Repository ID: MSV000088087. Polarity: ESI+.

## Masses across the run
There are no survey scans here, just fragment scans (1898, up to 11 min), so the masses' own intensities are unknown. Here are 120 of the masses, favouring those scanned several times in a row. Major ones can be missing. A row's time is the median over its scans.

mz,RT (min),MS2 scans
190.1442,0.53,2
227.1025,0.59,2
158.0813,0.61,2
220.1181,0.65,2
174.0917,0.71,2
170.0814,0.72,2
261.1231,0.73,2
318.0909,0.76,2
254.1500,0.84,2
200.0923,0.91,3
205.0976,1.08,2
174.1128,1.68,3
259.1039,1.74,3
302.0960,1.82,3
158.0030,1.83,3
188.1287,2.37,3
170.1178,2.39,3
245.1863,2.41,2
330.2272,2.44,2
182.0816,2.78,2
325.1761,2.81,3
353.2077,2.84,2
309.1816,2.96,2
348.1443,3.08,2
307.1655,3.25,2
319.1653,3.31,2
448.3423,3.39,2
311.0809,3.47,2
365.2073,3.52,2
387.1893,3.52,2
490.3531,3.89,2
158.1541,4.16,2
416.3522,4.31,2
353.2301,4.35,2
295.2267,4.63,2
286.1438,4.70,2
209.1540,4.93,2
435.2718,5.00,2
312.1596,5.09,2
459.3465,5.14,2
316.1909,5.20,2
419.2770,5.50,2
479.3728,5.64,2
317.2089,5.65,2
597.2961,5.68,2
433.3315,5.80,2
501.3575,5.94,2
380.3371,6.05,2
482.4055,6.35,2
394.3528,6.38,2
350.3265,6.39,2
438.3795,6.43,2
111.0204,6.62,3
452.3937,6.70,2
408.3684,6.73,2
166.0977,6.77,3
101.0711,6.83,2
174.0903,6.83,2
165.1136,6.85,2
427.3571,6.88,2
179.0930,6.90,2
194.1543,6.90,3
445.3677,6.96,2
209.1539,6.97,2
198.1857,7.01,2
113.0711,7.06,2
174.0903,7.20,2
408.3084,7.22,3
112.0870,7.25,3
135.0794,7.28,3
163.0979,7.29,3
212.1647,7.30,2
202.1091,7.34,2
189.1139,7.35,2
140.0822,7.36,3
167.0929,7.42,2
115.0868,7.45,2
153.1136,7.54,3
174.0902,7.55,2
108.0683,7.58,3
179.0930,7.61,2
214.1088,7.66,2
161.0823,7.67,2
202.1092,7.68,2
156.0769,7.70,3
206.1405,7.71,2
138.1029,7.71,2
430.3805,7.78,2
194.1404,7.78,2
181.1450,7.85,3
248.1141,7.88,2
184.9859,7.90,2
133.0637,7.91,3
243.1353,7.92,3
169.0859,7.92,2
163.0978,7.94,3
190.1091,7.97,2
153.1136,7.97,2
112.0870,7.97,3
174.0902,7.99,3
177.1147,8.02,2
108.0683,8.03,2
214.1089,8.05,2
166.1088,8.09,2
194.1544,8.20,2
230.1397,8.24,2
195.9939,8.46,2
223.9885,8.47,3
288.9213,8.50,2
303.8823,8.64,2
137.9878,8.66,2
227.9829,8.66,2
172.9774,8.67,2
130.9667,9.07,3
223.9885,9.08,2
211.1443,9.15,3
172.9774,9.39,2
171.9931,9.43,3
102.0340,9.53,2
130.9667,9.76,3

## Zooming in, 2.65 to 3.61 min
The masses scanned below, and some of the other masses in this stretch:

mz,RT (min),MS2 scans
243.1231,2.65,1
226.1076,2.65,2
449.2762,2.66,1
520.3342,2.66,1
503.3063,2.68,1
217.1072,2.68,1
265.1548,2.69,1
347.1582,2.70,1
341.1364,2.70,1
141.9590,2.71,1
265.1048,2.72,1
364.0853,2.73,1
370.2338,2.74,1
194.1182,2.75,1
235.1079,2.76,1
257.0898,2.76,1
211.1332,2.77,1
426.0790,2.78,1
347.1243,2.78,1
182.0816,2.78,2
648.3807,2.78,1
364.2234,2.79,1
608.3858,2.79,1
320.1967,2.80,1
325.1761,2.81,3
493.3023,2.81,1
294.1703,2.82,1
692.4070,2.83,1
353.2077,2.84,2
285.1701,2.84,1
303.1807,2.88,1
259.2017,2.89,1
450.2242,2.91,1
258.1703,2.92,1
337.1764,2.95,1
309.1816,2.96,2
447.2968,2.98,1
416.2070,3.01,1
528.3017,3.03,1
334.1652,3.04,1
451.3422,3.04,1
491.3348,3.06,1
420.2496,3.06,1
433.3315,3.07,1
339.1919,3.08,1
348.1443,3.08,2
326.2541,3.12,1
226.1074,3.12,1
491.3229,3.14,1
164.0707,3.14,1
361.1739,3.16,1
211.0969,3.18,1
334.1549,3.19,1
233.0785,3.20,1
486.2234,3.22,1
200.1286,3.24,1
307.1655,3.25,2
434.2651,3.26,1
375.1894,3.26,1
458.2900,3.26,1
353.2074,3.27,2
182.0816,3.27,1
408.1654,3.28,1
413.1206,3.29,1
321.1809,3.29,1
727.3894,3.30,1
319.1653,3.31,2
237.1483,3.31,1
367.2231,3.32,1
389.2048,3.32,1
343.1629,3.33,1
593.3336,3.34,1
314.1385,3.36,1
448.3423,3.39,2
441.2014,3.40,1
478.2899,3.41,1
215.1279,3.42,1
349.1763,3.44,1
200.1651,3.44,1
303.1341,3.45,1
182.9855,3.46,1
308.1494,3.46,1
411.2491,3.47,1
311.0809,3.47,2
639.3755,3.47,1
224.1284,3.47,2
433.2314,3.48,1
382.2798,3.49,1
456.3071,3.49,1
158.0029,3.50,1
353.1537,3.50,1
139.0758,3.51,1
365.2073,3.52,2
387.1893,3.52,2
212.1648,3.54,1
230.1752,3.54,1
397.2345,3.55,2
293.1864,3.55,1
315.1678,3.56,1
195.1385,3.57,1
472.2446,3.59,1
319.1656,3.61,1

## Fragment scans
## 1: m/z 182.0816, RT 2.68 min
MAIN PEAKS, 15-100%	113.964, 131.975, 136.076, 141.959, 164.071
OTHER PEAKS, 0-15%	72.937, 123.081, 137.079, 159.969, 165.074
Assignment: Ion formula probably C9H12NO3+. Some main peaks are unassigned, so the spectrum may be mixed.

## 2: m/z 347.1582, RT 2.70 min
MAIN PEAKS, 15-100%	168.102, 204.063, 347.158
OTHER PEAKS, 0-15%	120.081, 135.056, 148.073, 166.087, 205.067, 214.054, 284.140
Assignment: Ion formula probably C16H24N2NaO5+. This scan alone may not settle the call.
Peaks: 120.081: C8H10N+ | 135.056: C7H7N2O+ | 148.073: C7H11NNaO+ loss of C9H13NO4 | 166.087: C9H12NO2+ loss of C7H12NNaO3 | 168.102: C9H14NO2+ loss of C7H10NNaO3 | 204.063: C9H11NNaO3+ loss of C7H13NO2 | 347.158: C16H24N2NaO5+ precursor

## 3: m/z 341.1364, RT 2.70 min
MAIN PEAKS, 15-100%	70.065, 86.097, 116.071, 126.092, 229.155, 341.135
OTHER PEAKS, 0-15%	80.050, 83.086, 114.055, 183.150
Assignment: By mass alone: 126.092 C7H12NO+, 116.071 C5H10NO2+, 114.055 C5H8NO2+, 86.097 C5H12N+, 83.086 C6H11+, 80.050 C5H6N+, 70.065 C4H8N+. Often a marker: 86.097 (leucine or isoleucine immonium), 70.065 (proline immonium); isomers are possible. Formula: undetermined. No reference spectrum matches.

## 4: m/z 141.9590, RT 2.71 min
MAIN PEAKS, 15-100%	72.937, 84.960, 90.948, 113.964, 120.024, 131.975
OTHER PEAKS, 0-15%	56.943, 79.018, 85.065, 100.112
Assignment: Likely inorganic or metal-containing ion.

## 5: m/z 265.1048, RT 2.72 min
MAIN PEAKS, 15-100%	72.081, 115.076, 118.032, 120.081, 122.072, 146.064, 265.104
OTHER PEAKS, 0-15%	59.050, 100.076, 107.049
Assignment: By mass alone: 122.072 C6H8N3+, 120.081 C8H10N+, 115.076 C6H11O2+, 107.049 C7H7O+, 100.076 C5H10NO+, 72.081 C4H10N+, 59.050 C3H7O+. Often a marker: 120.081 (phenylalanine immonium); isomers are possible. Candidate ion formulas, none certain: C10H21N2O2S2+, score 0.30. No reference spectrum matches.

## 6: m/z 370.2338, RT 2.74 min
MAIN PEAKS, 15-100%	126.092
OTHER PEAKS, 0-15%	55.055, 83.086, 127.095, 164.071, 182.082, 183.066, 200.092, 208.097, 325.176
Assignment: Ion formula probably C18H32N3O5+. Another ion of the same compound would help confirm this.
Peaks: 55.055: C4H7+ | 83.086: C6H11+ | 126.092: C7H12NO+ | 164.071: C9H10NO2+ | 182.082: C9H12NO3+ loss of C9H20N2O2 | 183.066: C9H11O4+ loss of C9H21N3O | 200.092: C9H14NO4+ loss of C9H18N2O | 208.097: C11H14NO3+ loss of C7H18N2O2 | 325.176: C16H25N2O5+ loss of C2H7N

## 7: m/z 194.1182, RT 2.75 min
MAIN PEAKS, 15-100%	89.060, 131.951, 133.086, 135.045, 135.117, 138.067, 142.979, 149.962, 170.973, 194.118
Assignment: Ion formula probably C11H16NO2+.
Peaks: 135.045: C8H7O2+ loss of C3H9N | 135.117: C10H15+ loss of CHNO2 | 194.118: C11H16NO2+ precursor

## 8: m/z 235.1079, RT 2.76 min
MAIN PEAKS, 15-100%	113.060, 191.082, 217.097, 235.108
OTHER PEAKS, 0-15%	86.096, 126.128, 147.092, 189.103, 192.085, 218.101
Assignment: Tentatively 4-(2-hydroxyethyl)-6,7-dimethyl-1H-quinoxaline-2,3-dione, Cc1cc2[nH]c(=O)c(=O)n(CCO)c2cc1C (C12H14N2O3, [M+H]+).
Structure candidates for C12H14N2O3 [M+H]+, most likely first: 4-(2-hydroxyethyl)-6,7-dimethyl-1H-quinoxaline-2,3-dione, Cc1cc2[nH]c(=O)c(=O)n(CCO)c2cc1C: 0.52 | something else: 0.48
Peaks: 113.060: C6H9O2+ loss of C6H6N2O | 147.092: C9H11N2+ loss of C3H4O3 | 189.103: C11H13N2O+ loss of CH2O2 | 191.082: C10H11N2O2+ loss of C2H4O | 217.097: C12H13N2O2+ loss of H2O | 235.108: C12H15N2O3+ precursor

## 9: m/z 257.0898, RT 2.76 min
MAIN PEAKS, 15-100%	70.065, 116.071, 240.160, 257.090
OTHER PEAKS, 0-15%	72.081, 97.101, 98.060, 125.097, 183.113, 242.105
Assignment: Comes out with scan 8, and the two masses fit one molecule, C12H14N2O3, as [M+H]+ there and [M+Na]+ here. The ion is then C12H14N2NaO3+.
Peaks: 70.065: C4H8N+ loss of C8H6NNaO3 | 72.081: C4H10N+ loss of C8H4NNaO3 | 98.060: C5H8NO+ loss of C7H6NNaO2 | 116.071: C5H10NO2+ loss of C7H4NNaO | 125.097: C8H13O+ loss of C4HN2NaO2 | 257.090: C12H14N2NaO3+ precursor

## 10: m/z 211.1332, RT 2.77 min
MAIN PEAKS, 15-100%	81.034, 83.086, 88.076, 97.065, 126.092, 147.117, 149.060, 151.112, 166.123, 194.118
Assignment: Precursor loses C2H4O2 to 151.112, CH2O2 + H2O to 147.117. By mass alone: 166.123 C10H16NO+, 151.112 C10H15O+, 147.117 C11H15+, 97.065 C6H9O+, 88.076 C4H10NO+, 83.086 C6H11+, 81.034 C5H5O+. Formula: undetermined. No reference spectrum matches.

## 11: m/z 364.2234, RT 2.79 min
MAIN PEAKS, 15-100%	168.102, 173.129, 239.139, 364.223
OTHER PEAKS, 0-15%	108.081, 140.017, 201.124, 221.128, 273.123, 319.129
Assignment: C19H30N3O4+; most likely C19H29N3O4 as [M+H]+. No structure assigned. This scan alone may not settle the call.
Peaks: 108.081: C7H10N+ | 168.102: C9H14NO2+ loss of C10H16N2O2 | 173.129: C8H17N2O2+ loss of C11H13NO2 | 201.124: C9H17N2O3+ loss of C10H13NO | 221.128: C12H17N2O2+ loss of C7H13NO2 | 239.139: C12H19N2O3+ loss of C7H11NO | 364.223: C19H30N3O4+ precursor

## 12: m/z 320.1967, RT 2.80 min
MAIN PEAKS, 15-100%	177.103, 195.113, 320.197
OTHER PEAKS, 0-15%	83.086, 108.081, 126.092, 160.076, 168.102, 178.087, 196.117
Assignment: Candidate ion formulas, none certain: C17H26N3O3+, score 0.87. The first would be C17H25N3O3 as [M+H]+. If C17H26N3O3+: assigned ions: 195.113 C10H15N2O2+, 177.103 C10H13N2O+, 168.102 C9H14NO2+, 126.092 C7H12NO+, 108.081 C7H10N+, 83.086 C6H11+. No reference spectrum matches.

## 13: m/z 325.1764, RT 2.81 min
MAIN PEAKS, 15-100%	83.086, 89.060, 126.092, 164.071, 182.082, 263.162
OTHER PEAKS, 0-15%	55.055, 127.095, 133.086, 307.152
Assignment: Ion formula probably C16H25N2O5+.
Peaks: 55.055: C4H7+ | 83.086: C6H11+ | 89.060: C4H9O2+ | 126.092: C7H12NO+ loss of C9H13NO4 | 133.086: C6H13O3+ loss of C10H12N2O2 | 164.071: C9H10NO2+ loss of C7H15NO3 | 182.082: C9H12NO3+ loss of C7H13NO2

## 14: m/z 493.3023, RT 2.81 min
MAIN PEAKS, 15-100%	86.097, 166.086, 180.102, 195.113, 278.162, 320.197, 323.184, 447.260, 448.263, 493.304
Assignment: Ion formula probably C25H41N4O6+. Another ion of the same compound would help confirm this.
Peaks: 86.097: C5H12N+ | 166.086: C9H12NO2+ | 180.102: C10H14NO2+ | 195.113: C10H15N2O2+ | 278.162: C15H22N2O3+• | 320.197: C17H26N3O3+ loss of C8H15NO3 | 323.184: C16H25N3O4+• | 447.260: C23H35N4O5+ loss of C2H6O | 493.304: C25H41N4O6+ precursor

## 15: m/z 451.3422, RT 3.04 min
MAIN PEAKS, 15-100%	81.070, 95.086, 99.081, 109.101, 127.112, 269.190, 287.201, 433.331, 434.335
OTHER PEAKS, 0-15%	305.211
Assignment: C27H47O5+; most likely C27H46O5 as [M+H]+. No structure assigned. Likely class: Steroids and steroid derivatives.
Peaks: 81.070: C6H9+ | 95.086: C7H11+ | 99.081: C6H11O+ | 109.101: C8H13+ | 127.112: C8H15O+ | 305.211: C19H29O3+ loss of C8H18O2 | 433.331: C27H45O4+ loss of H2O

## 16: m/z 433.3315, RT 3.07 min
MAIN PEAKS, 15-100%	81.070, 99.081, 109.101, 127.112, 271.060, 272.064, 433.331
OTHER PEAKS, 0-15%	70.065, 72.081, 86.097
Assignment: Appears at about the same time as scan 15, and together they fit one molecule, C27H46O5, as [M+H]+ there and [M+H-H2O]+ here. Without that clue: By mass alone: 127.112 C8H15O+, 109.101 C8H13+, 99.081 C6H11O+, 86.097 C5H12N+, 81.070 C6H9+, 72.081 C4H10N+, 70.065 C4H8N+. Formula: undetermined. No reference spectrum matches.

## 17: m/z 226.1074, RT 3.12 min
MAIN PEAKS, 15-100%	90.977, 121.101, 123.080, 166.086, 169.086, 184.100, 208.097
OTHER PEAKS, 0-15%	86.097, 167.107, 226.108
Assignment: C11H16NO4+; most likely C11H15NO4 as [M+H]+. No structure assigned.
Peaks: 86.097: C5H12N+ loss of C6H4O4 | 121.101: C9H13+ loss of C2H3NO4 | 123.080: C8H11O+ loss of C3H5NO3 | 166.086: C9H12NO2+ loss of C2H4O2 | 167.107: C10H15O2+ loss of CHNO2 | 169.086: C9H13O3+ loss of C2H3NO | 208.097: C11H14NO3+ loss of H2O | 226.108: C11H16NO4+ precursor

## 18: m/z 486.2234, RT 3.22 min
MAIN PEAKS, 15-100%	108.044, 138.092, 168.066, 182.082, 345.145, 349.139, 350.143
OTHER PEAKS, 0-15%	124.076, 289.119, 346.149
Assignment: By mass alone: 168.066 C8H10NO3+, 138.092 C8H12NO+, 124.076 C7H10NO+, 108.044 C6H6NO+. Candidate ion formulas, none certain: C25H32N3O7+, score 0.43. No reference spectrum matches.

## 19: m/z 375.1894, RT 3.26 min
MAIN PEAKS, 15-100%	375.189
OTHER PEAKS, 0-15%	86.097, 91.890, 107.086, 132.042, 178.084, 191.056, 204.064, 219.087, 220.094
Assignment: Ion formula probably C18H28N2NaO5+. Another ion of the same compound would help confirm this.
Peaks: 86.097: C5H12N+ | 107.086: C8H11+ | 132.042: C6H7NNaO+ | 178.084: C8H13NNaO2+ loss of C10H15NO3 | 191.056: C8H10NNaO3+• | 204.064: C9H11NNaO3+ loss of C9H17NO2 | 219.087: C10H14NNaO3+• | 220.094: C10H15NNaO3+ loss of C8H13NO2 | 375.189: C18H28N2NaO5+ precursor

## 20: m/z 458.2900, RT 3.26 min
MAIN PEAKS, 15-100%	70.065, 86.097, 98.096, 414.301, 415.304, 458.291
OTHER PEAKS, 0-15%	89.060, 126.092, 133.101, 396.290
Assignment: Ion formula probably C27H40NO5+. This scan alone may not settle the call.
Structure candidates for C27H41NO6 [M+H-H2O]+, most likely first: Hydrocortamate, CCN(CC)CC(=O)OCC(=O)C1(O)CCC2C3CCC4=CC(=O)CCC4(C)C3C(O)CC21C: 0.13 | something else: 0.87
Peaks: 70.065: C4H8N+ | 86.097: C5H12N+ | 98.096: C6H12N+ | 126.092: C7H12NO+ | 133.101: C10H13+ | 396.290: C26H38NO2+ loss of CH2O3 | 414.301: C26H40NO3+ loss of CO2 | 458.291: C27H40NO5+ precursor

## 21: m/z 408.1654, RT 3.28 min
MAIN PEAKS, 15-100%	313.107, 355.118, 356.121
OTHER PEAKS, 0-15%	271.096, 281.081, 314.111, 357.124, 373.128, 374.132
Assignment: Tentatively COc1cc(CCC(=O)O)cc(-c2cc(CCC(=O)O)cc(OC)c2O)c1O (C20H22O8, [M+NH4]+). Likely class: Phenylpropanoic acids.
Structure candidates for C20H22O8 [M+NH4]+, most likely first: COc1cc(CCC(=O)O)cc(-c2cc(CCC(=O)O)cc(OC)c2O)c1O: 0.64 | something else: 0.36
Peaks: 271.096: C16H15O4+ loss of C4H11NO4 | 281.081: C17H13O4+ | 313.107: C18H17O5+ | 355.118: C20H19O6+ loss of 2 H2O + NH3 | 373.128: C20H21O7+ loss of H2O + NH3

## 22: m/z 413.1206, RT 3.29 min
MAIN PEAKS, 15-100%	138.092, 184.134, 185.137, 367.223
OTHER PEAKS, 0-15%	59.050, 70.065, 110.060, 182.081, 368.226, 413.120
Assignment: Elutes with scan 21, and together they fit one molecule, C20H22O8, as [M+NH4]+ there and [M+Na]+ here. So this ion is probably C20H22NaO8+.

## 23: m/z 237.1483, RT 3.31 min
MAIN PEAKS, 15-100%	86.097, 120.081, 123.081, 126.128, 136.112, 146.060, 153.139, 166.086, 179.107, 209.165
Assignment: By mass alone: 126.128 C8H16N+, 123.081 C8H11O+, 86.097 C5H12N+. Often a marker: 86.097 (leucine or isoleucine immonium); isomers are possible. Formula: undetermined. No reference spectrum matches.

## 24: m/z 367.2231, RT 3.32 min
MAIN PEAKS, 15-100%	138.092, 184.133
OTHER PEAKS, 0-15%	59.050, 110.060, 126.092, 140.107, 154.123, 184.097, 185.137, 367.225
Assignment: The ion is C19H31N2O5+. This scan alone may not settle the call.
Peaks: 59.050: C3H7O+ | 110.060: C6H8NO+ | 126.092: C7H12NO+ | 138.092: C8H12NO+ | 140.107: C8H14NO+ | 154.123: C9H16NO+ | 184.097: C9H14NO3+ loss of C10H17NO2 | 184.133: C10H18NO2+ loss of C9H13NO3 | 367.225: C19H31N2O5+ precursor

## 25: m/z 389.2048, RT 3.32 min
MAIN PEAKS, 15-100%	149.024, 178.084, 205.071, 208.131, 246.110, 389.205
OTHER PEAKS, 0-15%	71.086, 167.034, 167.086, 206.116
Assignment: Ion formula probably C19H30N2NaO5+.
Peaks: 71.086: C5H11+ | 149.024: C8H5O3+ | 167.034: C8H7O4+ | 167.086: C13H11+ | 178.084: C8H13NNaO2+ | 205.071: C9H12NNaO3+• | 206.116: C10H17NNaO2+ loss of C9H13NO3 | 208.131: C10H19NNaO2+ loss of C9H11NO3 | 246.110: C12H17NNaO3+ loss of C7H13NO2 | 389.205: C19H30N2NaO5+ precursor

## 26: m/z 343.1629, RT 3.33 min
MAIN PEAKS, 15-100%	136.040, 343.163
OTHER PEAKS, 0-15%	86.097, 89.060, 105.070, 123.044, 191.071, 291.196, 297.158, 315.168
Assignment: Ion formula probably C17H24N2NaO4+.
Peaks: 86.097: C5H12N+ | 105.070: C8H9+ | 123.044: C7H7O2+ | 136.040: C7H6NO2+ | 191.071: C11H11O3+ loss of C6H13N2NaO | 297.158: C16H22N2NaO2+ loss of CH2O2 | 315.168: C16H24N2NaO3+ loss of CO | 343.163: C17H24N2NaO4+ precursor

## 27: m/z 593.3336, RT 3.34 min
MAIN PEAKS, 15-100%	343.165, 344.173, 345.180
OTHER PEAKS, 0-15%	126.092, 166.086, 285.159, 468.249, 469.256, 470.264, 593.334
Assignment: C33H45N4O6+; most likely C33H44N4O6 as [M+H]+. No structure assigned.
Structure candidates for C33H44N4O6 [M+H]+, most likely first: CCC1=C(C)C(Cc2[nH]c(C=C3N=C(CC4NC(=O)C(C)C4CC)C(C)=C3CCC(=O)O)c(CCC(=O)O)c2C)NC1=O (in silico): 0.16 | something else: 0.84
Peaks: 126.092: C7H12NO+ | 166.086: C9H12NO2+ | 285.159: C17H21N2O2+ | 343.165: C19H23N2O4+ | 344.173: C19H24N2O4+• | 468.249: C26H34N3O5+ loss of C7H11NO | 470.264: C26H36N3O5+ loss of C7H9NO | 593.334: C33H45N4O6+ precursor

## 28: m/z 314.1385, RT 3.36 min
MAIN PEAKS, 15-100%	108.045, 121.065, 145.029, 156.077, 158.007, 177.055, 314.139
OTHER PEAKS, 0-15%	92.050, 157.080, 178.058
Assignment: [M+H]+ of C18H19NO4, probably feruloyltyramine, COc1cc(C=CC(=O)NCCc2ccc(O)cc2)ccc1O. Likely class: Phenols.
Structure candidates for C18H19NO4 [M+H]+, most likely first: feruloyltyramine, COc1cc(C=CC(=O)NCCc2ccc(O)cc2)ccc1O: 0.81 | something else: 0.19
Peaks: 92.050: C6H6N+ | 108.045: C6H6NO+ | 121.065: C8H9O+ (*CCc1ccc(O)cc1) | 145.029: C9H5O2+ loss of C9H15NO2 | 177.055: C10H9O3+ feruloyl acylium | 314.139: C18H20NO4+ precursor

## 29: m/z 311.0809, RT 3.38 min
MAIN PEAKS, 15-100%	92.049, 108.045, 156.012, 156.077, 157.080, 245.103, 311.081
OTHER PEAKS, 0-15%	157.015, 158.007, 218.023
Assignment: [M+H]+ of C12H14N4O4S, probably Sulfadimethoxine, COc1cc(NS(=O)(=O)c2ccc(N)cc2)nc(OC)n1. Likely class: Benzene and substituted derivatives.
Structure candidates for C12H14N4O4S [M+H]+, most likely first: Sulfadimethoxine, COc1cc(NS(=O)(=O)c2ccc(N)cc2)nc(OC)n1: 0.79 | sulphamoprine, COc1cc(OC)nc(NS(=O)(=O)c2ccc(N)cc2)n1: 0.09 | Sulfadoxine, COc1ncnc(NS(=O)(=O)c2ccc(N)cc2)c1OC: 0.05 | something else: 0.07
Peaks: 92.049: C6H6N+ (*c1ccc(N)cc1) | 108.045: C6H6NO+ | 156.012: C6H6NO2S+ (*S(=O)(=O)c1ccc(N)cc1) | 156.077: C6H10N3O2+ (*Nc1cc(OC)nc(OC)n1) | 218.023: C6H8N3O4S+ (*S(=O)(=O)Nc1cc(OC)nc(OC)n1) | 245.103: C12H13N4O2+ loss of H2O2S | 311.081: C12H15N4O4S+ precursor

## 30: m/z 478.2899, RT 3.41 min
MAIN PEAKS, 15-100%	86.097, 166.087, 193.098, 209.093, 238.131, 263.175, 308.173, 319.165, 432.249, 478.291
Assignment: Precursor loses C2H6O to 432.249. By mass alone: 166.087 C9H12NO2+, 86.097 C5H12N+. Often a marker: 86.097 (leucine or isoleucine immonium); isomers are possible. Formula: undetermined. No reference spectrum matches.

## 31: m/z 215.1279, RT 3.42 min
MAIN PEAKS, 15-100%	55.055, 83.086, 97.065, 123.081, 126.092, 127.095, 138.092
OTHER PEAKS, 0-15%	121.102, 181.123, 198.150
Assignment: Ion formula probably C11H19O4+.
Peaks: 55.055: C4H7+ loss of C7H12O4 | 83.086: C6H11+ loss of C5H8O4 | 97.065: C6H9O+ loss of C5H10O3 | 121.102: C9H13+ loss of C2H6O4 | 123.081: C8H11O+ loss of C3H8O3

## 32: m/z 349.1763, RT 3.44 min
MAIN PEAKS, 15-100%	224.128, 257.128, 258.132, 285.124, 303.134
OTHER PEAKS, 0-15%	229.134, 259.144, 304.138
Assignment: C18H25N2O5+; most likely C18H24N2O5 as [M+H]+. No structure assigned.
Peaks: 224.128: C12H18NO3+ loss of C6H7NO2 | 229.134: C14H17N2O+ loss of C4H8O4 | 257.128: C15H17N2O2+ loss of C3H8O3 | 259.144: C15H19N2O2+ loss of C3H6O3 | 285.124: C16H17N2O3+ | 303.134: C16H19N2O4+ loss of C2H6O

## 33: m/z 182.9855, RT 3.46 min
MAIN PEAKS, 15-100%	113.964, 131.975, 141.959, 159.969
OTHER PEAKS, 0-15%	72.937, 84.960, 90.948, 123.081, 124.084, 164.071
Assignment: Likely inorganic or metal-containing ion.

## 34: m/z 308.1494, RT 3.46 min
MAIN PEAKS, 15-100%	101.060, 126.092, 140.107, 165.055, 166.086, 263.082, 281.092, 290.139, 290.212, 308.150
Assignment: Ion formula probably C16H22NO5+.
Structure candidates for C16H21NO5 [M+H]+, most likely first: Convoline, COc1ccc(C(=O)OC2CC3CCC(C2)N3O)cc1OC: 0.14 | something else: 0.86
Peaks: 101.060: C5H9O2+ | 126.092: C7H12NO+ loss of C9H10O4 | 140.107: C8H14NO+ loss of C8H8O4 | 165.055: C9H9O3+ loss of C7H13NO2 | 166.086: C9H12NO2+ loss of C7H10O3 | 290.139: C16H20NO4+ loss of H2O | 308.150: C16H22NO5+ precursor

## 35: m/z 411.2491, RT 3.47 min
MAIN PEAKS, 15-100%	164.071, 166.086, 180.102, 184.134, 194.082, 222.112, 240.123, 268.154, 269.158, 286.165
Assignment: Ion formula probably C21H35N2O6+.
Peaks: 164.071: C9H10NO2+ | 166.086: C9H12NO2+ | 180.102: C10H14NO2+ | 184.134: C10H18NO2+ | 194.082: C10H12NO3+ | 222.112: C12H16NO3+ loss of C9H19NO3 | 240.123: C12H18NO4+ loss of C9H17NO2 | 268.154: C14H22NO4+ loss of C7H13NO2 | 286.165: C14H24NO5+ loss of C7H11NO

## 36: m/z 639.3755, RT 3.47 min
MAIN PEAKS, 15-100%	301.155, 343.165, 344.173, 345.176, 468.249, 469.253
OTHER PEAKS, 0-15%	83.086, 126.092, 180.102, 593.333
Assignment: Ion formula probably C35H51N4O7+. Likely class: Tetrapyrroles and derivatives.
Peaks: 83.086: C6H11+ | 126.092: C7H12NO+ | 180.102: C10H14NO2+ | 301.155: C17H21N2O3+ | 343.165: C19H23N2O4+ | 344.173: C19H24N2O4+• | 468.249: C26H34N3O5+ loss of C9H17NO2 | 593.333: C33H45N4O6+ loss of C2H6O

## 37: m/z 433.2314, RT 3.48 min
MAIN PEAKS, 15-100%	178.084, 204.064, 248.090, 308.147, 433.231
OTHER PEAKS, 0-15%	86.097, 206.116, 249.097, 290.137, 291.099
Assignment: C21H34N2NaO6+; most likely C21H34N2O6 as [M+Na]+. No structure assigned.
Peaks: 86.097: C5H12N+ | 178.084: C8H13NNaO2+ | 204.064: C9H11NNaO3+ | 206.116: C10H17NNaO2+ | 248.090: C11H15NNaO4+ loss of C10H19NO2 | 249.097: C11H16NNaO4+• | 290.137: C14H21NNaO4+ loss of C7H13NO2 | 308.147: C14H23NNaO5+ loss of C7H11NO | 433.231: C21H34N2NaO6+ precursor

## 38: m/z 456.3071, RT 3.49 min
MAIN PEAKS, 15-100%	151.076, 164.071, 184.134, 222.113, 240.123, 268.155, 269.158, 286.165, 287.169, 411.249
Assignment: Precursor loses C2H7N to 411.249. Candidate ion formulas, none certain: C23H42N3O6+, score 0.59. The first would be C23H41N3O6 as [M+H]+. If C23H42N3O6+: assigned ions: 411.249 C21H35N2O6+, 286.165 C14H24NO5+, 268.155 C14H22NO4+, 240.123 C12H18NO4+, 222.113 C12H16NO3+, 184.134 C10H18NO2+, 164.071 C9H10NO2+, 151.076 C9H11O2+. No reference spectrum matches.

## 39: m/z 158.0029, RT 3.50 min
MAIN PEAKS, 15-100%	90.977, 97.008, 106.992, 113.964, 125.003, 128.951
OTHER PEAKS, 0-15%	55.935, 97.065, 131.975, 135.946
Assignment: Formula: undetermined. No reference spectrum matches.

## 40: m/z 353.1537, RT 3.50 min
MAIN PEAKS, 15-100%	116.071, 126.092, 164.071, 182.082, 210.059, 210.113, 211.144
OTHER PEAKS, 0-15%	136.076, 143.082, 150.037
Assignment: By mass alone: 143.082 C6H11N2O2+, 136.076 C8H10NO+, 126.092 C7H12NO+, 116.071 C5H10NO2+. Candidate ion formulas, none certain: C17H25N2O4S+, score 0.15. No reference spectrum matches.

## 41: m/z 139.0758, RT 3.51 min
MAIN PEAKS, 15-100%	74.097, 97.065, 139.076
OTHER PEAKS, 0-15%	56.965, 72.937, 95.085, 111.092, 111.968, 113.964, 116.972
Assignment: Precursor loses C2H2O to 97.065, CO2 to 95.085. By mass alone: 97.065 C6H9O+, 95.085 C7H11+, 74.097 C4H12N+. Formula: undetermined. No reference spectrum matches.

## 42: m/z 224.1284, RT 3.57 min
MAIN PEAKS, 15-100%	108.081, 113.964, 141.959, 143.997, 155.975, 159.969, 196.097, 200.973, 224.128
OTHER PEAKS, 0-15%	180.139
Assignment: Ion formula probably C12H18NO3+. Some main peaks are unassigned, so the spectrum may be mixed.

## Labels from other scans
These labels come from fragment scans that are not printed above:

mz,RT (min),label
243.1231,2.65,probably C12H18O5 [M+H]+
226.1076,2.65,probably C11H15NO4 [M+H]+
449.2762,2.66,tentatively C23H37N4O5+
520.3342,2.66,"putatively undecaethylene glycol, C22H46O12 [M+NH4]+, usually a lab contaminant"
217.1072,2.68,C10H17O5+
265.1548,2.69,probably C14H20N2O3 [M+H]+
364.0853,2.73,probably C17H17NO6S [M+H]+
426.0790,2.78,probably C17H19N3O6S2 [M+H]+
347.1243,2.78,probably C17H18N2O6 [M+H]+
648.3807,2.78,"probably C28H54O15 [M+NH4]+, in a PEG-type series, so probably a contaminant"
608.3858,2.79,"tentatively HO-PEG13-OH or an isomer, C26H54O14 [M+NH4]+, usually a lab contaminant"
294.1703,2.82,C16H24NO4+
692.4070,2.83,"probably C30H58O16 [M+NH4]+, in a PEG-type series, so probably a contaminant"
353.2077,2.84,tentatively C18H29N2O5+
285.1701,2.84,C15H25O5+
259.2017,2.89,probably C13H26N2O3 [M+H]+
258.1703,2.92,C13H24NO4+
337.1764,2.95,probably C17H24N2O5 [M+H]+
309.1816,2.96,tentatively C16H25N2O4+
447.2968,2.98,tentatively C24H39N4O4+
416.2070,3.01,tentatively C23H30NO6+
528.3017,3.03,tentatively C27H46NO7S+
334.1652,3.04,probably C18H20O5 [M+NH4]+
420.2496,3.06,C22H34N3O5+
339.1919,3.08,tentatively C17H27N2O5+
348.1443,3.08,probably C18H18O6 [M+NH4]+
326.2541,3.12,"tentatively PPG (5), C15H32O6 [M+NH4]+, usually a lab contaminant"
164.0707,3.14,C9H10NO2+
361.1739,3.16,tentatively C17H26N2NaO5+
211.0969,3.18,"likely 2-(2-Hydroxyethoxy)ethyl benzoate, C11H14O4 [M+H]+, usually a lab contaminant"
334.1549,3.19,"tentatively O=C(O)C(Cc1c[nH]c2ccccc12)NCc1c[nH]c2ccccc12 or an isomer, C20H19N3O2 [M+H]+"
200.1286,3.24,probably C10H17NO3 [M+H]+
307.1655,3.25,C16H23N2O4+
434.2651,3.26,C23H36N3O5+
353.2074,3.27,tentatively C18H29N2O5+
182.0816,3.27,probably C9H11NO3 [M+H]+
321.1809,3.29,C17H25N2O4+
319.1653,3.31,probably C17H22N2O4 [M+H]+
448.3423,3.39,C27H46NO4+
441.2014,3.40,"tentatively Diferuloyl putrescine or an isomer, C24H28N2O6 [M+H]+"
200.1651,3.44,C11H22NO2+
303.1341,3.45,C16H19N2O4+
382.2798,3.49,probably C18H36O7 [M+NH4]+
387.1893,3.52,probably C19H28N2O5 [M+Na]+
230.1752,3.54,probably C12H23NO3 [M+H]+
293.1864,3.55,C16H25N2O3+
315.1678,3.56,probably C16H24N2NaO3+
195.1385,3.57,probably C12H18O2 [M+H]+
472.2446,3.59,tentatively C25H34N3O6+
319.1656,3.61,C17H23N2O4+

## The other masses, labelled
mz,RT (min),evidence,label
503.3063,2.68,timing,"probably [M+H]+ of the molecule that gives 520.3342 (putatively undecaethylene glycol), usually a lab contaminant"
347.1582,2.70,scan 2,tentatively C16H24N2NaO5+
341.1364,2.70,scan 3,unknown
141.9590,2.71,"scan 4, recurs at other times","probably an inorganic or metal-containing ion (perhaps background, or a peak's tail)"
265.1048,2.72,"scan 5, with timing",probably [M+Na]+ of the molecule that gives 243.1231 (C12H18O5)
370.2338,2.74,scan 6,tentatively C18H32N3O5+
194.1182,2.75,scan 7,tentatively C11H16NO2+
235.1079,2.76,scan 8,"tentatively 4-(2-hydroxyethyl)-6,7-dimethyl-1H-quinoxaline-2,3-dione, C12H14N2O3 [M+H]+"
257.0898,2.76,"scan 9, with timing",probably [M+Na]+ of the molecule that gives 235.1079 (C12H14N2O3)
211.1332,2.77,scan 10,unknown
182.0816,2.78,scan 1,tentatively C9H12NO3+ (the spectrum may be mixed)
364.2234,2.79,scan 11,probably C19H29N3O4 [M+H]+
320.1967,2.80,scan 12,unknown
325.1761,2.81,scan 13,tentatively C16H25N2O5+
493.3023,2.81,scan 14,tentatively C25H41N4O6+
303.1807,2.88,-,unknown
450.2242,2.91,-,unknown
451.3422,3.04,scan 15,probably C27H46O5 [M+H]+
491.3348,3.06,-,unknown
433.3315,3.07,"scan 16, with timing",probably [M+H-H2O]+ of the molecule that gives 451.3422 (C27H46O5)
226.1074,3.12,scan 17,probably C11H15NO4 [M+H]+
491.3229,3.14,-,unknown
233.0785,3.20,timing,"probably [M+Na]+ of the molecule that gives 211.0969 (likely 2-(2-Hydroxyethoxy)ethyl benzoate), usually a lab contaminant"
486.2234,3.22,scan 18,unknown
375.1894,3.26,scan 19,tentatively C18H28N2NaO5+
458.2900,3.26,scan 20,tentatively C27H40NO5+
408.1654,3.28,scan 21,"tentatively COc1cc(CCC(=O)O)cc(-c2cc(CCC(=O)O)cc(OC)c2O)c1O, C20H22O8 [M+NH4]+"
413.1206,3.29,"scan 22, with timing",probably [M+Na]+ of the molecule that gives 408.1654 (C20H22O8)
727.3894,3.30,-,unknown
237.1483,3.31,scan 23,unknown
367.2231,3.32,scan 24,probably C19H31N2O5+
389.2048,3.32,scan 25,tentatively C19H30N2NaO5+
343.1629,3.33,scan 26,tentatively C17H24N2NaO4+
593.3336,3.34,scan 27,probably C33H44N4O6 [M+H]+
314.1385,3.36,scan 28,"likely feruloyltyramine, C18H19NO4 [M+H]+"
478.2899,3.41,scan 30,unknown
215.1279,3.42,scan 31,tentatively C11H19O4+
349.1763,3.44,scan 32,probably C18H24N2O5 [M+H]+
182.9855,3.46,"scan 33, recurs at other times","probably an inorganic or metal-containing ion (perhaps background, or a peak's tail)"
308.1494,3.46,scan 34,tentatively C16H22NO5+
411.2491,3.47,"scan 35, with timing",probably [M+H]+ of the molecule that gives 433.2314 (C21H34N2O6)
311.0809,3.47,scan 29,"likely Sulfadimethoxine, C12H14N4O4S [M+H]+, often an added standard"
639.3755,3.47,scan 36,tentatively C35H51N4O7+
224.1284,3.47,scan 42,tentatively C12H18NO3+ (the spectrum may be mixed)
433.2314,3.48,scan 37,probably C21H34N2O6 [M+Na]+
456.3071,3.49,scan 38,unknown
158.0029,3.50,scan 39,unknown
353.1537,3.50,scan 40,unknown
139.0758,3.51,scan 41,unknown
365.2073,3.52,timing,probably [M+H]+ of the molecule that gives 387.1893 (C19H28N2O5)
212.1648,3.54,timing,probably [M+NH4]+ of the molecule that gives 195.1385 (C12H18O2)
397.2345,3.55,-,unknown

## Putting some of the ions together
- At 2.65 min, 2 masses probably come from one molecule, C12H18O5: 243.1231 [M+H]+ and 265.1048 [M+Na]+.
- At 2.66 min, 2 masses probably come from one molecule, putatively undecaethylene glycol (C22H46O12), usually a lab contaminant: 520.3342 [M+NH4]+ and 503.3063 [M+H]+.
- At 2.76 min, 2 masses probably come from one molecule, tentatively 4-(2-hydroxyethyl)-6,7-dimethyl-1H-quinoxaline-2,3-dione (C12H14N2O3): 235.1079 [M+H]+ and 257.0898 [M+Na]+.
- At 3.04 min, 2 masses probably come from one molecule, C27H46O5: 451.3422 [M+H]+ and 433.3315 [M+H-H2O]+.
- At 3.18 min, 2 masses probably come from one molecule, likely 2-(2-Hydroxyethoxy)ethyl benzoate (C11H14O4), usually a lab contaminant: 211.0969 [M+H]+ and 233.0785 [M+Na]+.
- At 3.28 min, 2 masses probably come from one molecule, tentatively COc1cc(CCC(=O)O)cc(-c2cc(CCC(=O)O)cc(OC)c2O)c1O (C20H22O8): 408.1654 [M+NH4]+ and 413.1206 [M+Na]+.
- At 3.48 min, 2 masses probably come from one molecule, C21H34N2O6: 433.2314 [M+Na]+ and 411.2491 [M+H]+.
- At 3.52 min, 2 masses probably come from one molecule, C19H28N2O5: 387.1893 [M+Na]+ and 365.2073 [M+H]+.
- At 3.57 min, 2 masses probably come from one molecule, C12H18O2: 195.1385 [M+H]+ and 212.1648 [M+NH4]+.